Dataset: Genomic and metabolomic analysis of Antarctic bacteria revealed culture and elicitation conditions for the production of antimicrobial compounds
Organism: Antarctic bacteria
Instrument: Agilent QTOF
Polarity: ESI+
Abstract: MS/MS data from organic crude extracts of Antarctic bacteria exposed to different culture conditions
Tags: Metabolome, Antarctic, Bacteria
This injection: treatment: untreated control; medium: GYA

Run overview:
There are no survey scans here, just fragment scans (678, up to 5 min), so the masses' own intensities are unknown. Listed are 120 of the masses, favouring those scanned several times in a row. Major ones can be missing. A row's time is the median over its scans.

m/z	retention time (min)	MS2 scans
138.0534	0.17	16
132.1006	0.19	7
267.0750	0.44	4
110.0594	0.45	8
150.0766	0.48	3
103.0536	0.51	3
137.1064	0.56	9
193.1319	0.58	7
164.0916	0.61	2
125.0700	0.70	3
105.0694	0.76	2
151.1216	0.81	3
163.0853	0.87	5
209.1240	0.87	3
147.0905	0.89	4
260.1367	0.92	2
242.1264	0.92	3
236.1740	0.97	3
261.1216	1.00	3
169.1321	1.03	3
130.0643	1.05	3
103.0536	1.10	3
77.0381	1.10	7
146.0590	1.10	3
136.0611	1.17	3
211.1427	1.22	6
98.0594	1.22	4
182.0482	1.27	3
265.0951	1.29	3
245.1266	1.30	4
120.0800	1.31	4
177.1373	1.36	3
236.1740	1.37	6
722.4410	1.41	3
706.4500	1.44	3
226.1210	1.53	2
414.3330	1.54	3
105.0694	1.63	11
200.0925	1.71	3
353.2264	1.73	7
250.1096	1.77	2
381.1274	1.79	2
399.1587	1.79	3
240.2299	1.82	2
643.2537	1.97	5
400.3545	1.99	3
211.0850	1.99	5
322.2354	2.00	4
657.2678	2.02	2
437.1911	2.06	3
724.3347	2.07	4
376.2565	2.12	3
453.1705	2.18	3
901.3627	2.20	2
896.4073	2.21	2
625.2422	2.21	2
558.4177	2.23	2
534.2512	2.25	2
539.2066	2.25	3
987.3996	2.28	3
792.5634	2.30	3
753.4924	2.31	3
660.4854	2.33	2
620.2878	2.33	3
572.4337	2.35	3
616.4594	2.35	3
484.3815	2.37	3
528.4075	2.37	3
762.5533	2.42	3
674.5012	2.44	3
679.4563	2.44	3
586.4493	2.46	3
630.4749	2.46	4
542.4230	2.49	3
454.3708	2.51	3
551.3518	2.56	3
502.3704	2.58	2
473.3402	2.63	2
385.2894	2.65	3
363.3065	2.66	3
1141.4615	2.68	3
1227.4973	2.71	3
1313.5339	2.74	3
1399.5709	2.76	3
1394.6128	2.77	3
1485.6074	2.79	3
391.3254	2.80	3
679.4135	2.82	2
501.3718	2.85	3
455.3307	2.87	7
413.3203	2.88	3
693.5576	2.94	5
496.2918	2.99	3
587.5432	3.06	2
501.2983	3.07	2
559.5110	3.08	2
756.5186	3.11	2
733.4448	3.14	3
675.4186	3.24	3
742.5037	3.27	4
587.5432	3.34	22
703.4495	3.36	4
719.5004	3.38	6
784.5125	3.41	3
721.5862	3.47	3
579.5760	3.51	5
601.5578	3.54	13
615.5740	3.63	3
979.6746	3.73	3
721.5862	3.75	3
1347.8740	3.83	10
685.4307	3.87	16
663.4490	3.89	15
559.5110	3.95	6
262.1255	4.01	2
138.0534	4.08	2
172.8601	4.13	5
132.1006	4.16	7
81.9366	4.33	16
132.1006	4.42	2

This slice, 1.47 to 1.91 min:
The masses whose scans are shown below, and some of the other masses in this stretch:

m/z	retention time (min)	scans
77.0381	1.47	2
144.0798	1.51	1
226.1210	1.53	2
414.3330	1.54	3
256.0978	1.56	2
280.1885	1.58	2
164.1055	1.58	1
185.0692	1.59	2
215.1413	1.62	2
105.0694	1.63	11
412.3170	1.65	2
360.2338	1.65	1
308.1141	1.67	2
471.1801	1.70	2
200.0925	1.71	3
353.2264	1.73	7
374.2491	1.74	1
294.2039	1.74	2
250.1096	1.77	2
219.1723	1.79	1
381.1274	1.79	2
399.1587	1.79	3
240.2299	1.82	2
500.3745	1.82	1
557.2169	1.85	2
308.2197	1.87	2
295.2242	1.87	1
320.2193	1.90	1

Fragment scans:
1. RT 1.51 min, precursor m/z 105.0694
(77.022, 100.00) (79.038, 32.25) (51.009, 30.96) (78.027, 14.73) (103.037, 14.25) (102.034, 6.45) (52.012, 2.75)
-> Best ion formula, uncertain: C8H9+. This scan alone may not settle the call. Some main peaks are unassigned, so the spectrum may be mixed.

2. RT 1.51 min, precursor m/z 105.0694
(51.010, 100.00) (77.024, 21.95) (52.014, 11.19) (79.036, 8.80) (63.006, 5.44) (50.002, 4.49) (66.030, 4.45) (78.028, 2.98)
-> Best ion formula, uncertain: C8H9+. Some main peaks are unassigned, so the spectrum may be mixed.

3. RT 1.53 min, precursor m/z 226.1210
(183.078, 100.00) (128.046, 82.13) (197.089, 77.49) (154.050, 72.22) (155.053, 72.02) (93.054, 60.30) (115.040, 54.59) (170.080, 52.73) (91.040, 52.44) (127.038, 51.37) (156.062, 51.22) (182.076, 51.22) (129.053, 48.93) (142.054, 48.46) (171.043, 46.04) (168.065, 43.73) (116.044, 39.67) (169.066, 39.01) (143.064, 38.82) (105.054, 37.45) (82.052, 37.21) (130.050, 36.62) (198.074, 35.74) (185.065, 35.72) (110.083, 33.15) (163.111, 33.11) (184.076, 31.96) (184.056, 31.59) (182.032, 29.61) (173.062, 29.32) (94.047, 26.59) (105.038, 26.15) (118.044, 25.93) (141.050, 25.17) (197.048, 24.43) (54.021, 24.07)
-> Small ions: 105.054 C4H9O3+, 93.054 C3H9O3+.

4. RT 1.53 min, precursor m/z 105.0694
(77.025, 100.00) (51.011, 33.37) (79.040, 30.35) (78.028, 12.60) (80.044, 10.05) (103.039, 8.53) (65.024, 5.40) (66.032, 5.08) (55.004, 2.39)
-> Best ion formula, uncertain: C8H9+. This scan alone may not settle the call. Some main peaks are unassigned, so the spectrum may be mixed.

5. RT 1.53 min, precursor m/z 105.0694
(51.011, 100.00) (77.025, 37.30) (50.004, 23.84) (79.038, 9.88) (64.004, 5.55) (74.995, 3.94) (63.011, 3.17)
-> Best ion formula, uncertain: C8H9+. This scan alone may not settle the call. Some main peaks are unassigned, so the spectrum may be mixed.

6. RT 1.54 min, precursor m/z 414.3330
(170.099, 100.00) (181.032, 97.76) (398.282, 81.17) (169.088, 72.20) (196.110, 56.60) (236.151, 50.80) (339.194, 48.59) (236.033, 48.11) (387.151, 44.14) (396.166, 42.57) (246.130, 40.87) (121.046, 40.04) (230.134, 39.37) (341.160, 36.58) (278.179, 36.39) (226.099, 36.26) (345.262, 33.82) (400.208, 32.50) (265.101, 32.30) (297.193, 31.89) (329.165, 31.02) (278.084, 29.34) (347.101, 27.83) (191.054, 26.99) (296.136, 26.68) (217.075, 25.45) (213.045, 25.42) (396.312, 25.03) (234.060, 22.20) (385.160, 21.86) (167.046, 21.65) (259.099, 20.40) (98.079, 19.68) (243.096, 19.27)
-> Best ion formula, uncertain: C27H44NO2+. This scan alone may not settle the call.

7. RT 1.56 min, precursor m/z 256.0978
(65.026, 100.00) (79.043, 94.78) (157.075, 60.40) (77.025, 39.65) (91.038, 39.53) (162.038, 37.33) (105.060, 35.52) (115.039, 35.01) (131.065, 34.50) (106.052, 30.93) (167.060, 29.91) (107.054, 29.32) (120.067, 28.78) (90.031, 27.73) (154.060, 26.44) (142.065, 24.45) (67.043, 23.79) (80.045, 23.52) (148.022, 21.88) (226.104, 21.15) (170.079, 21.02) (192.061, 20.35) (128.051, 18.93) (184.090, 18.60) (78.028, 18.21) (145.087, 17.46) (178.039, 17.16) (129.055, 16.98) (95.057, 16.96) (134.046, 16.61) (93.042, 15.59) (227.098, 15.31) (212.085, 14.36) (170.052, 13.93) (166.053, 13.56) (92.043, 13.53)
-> Small ions: 142.065 C10H8N+, 115.039 C5H7O3+, 91.038 C3H7O3+.

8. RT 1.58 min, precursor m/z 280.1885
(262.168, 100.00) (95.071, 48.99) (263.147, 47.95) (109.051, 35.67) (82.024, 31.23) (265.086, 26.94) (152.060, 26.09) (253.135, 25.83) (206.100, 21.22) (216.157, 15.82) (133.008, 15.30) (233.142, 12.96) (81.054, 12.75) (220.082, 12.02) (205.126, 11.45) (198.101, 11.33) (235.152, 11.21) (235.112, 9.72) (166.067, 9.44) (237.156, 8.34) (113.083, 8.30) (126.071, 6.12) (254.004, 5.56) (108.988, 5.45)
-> The ion is C16H26NO3+. This scan alone may not settle the call.

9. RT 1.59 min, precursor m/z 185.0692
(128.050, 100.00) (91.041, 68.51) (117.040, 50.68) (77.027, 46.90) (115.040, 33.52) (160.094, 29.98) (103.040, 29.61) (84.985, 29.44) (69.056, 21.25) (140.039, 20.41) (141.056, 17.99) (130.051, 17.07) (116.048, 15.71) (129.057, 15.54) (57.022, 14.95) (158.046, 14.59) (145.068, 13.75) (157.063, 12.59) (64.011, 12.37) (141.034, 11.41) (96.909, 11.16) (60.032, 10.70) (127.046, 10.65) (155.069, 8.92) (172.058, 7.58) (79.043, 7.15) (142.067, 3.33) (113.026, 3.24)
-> Likely formula C11H8N2O ([M+H]+, ion C11H9N2O+). This scan alone may not settle the call.
Assigned peaks: 116.048 = C8H6N+ (C3H3NO lost); 128.050 = C9H6N+ (C2H3NO lost)

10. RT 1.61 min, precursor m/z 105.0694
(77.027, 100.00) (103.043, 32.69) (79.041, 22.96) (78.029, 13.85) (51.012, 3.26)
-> Best ion formula, uncertain: C8H9+. This scan alone may not settle the call.

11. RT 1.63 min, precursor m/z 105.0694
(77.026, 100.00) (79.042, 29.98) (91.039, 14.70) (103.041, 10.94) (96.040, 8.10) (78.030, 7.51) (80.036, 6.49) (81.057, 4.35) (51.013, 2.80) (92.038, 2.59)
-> Best ion formula, uncertain: C8H9+. This scan alone may not settle the call.

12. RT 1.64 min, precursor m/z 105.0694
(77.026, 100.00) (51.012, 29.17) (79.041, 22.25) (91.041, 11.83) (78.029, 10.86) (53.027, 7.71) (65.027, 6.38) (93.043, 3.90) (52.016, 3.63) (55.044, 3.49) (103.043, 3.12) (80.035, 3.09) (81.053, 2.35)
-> Best ion formula, uncertain: C8H9+. This scan alone may not settle the call. Some main peaks are unassigned, so the spectrum may be mixed.

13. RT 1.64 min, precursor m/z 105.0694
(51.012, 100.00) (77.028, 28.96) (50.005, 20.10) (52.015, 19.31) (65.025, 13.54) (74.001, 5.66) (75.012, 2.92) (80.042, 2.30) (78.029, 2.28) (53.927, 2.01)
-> Best ion formula, uncertain: C8H9+. Some main peaks are unassigned, so the spectrum may be mixed.

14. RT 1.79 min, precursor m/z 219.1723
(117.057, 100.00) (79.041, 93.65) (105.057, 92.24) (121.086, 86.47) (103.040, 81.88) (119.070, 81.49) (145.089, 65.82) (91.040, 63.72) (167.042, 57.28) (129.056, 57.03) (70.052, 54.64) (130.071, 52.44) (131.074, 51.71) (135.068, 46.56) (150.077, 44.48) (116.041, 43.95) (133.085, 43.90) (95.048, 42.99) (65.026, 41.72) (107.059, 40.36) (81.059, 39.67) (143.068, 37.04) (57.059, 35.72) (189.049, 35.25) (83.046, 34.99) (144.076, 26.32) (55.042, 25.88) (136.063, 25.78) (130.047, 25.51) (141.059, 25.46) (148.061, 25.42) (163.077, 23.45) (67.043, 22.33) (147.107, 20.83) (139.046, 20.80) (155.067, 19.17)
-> The ion is C15H23O+. This scan alone may not settle the call. Some main peaks are unassigned, so the spectrum may be mixed.

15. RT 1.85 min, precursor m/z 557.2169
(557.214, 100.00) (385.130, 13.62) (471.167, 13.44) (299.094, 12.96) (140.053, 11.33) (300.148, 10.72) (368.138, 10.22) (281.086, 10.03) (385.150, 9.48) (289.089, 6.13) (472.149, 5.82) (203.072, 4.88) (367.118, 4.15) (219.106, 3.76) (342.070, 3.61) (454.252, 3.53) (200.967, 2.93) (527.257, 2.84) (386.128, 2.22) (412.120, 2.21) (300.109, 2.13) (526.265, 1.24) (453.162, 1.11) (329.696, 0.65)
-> [M+Na]+ of C24H38O13, probably CC(O)CC(=O)OC(C)CC(=O)OC(C)CC(=O)OC(C)CC(=O)OC(C)CC(=O)OC(C)CC(=O)O. Likely class: Carboxylic acids and derivatives. This scan alone may not settle the call.
Candidates for C24H38O13 [M+Na]+, with the chance of each: CC(O)CC(=O)OC(C)CC(=O)OC(C)CC(=O)OC(C)CC(=O)OC(C)CC(=O)OC(C)CC(=O)O: 75%; something else: 25%
Assigned peaks: 299.094 = C10H19O10+; 385.150 = C18H25O9+; 453.162 = C18H29O13+; 557.214 = precursor

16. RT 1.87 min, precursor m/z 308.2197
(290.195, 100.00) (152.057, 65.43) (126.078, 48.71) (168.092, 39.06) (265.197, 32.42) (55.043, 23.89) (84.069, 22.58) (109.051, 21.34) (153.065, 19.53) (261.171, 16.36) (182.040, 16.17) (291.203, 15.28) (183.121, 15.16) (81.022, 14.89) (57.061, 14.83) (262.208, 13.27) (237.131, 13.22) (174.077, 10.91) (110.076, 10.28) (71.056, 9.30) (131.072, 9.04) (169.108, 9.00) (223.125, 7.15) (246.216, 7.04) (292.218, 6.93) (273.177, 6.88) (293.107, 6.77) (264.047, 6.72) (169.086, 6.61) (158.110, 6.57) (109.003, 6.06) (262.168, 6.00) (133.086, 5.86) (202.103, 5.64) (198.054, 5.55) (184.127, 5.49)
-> Best ion formula, uncertain: C18H30NO3+. This scan alone may not settle the call. Some main peaks are unassigned, so the spectrum may be mixed.

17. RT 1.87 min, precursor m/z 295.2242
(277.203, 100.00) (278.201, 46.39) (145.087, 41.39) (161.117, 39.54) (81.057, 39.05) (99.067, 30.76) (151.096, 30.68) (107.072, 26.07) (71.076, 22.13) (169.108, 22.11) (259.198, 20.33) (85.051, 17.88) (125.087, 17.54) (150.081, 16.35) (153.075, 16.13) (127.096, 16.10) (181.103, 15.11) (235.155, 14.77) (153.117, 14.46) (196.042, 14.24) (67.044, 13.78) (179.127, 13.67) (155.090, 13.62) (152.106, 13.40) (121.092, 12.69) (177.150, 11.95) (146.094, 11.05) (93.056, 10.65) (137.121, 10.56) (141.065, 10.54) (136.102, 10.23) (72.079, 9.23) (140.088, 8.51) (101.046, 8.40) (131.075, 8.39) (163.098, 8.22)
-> Best ion formula, uncertain: C18H31O3+. This scan alone may not settle the call.

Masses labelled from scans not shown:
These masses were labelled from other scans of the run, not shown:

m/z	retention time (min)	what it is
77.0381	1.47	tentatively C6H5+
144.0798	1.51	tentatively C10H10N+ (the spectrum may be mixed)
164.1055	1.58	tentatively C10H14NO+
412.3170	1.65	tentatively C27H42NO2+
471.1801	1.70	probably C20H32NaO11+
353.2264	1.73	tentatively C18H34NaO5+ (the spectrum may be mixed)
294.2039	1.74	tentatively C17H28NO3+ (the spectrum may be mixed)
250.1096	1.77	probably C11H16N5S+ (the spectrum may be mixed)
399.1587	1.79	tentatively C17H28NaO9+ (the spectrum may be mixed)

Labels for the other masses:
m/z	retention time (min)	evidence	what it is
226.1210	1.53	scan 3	unknown
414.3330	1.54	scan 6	tentatively C27H44NO2+
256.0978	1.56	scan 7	unknown
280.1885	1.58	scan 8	probably C16H26NO3+
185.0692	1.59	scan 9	probably C11H8N2O [M+H]+
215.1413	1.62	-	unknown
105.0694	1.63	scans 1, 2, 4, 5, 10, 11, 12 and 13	tentatively C8H9+ (the spectrum may be mixed)
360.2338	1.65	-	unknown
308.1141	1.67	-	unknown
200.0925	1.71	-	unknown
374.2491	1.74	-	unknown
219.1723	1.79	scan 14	probably C15H23O+ (the spectrum may be mixed)
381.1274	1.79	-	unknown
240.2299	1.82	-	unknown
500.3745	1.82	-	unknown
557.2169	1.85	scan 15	likely CC(O)CC(=O)OC(C)CC(=O)OC(C)CC(=O)OC(C)CC(=O)OC(C)CC(=O)OC(C)CC(=O)O, C24H38O13 [M+Na]+, usually a lab contaminant
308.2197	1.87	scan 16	tentatively C18H30NO3+ (the spectrum may be mixed)
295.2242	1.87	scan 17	tentatively C18H31O3+
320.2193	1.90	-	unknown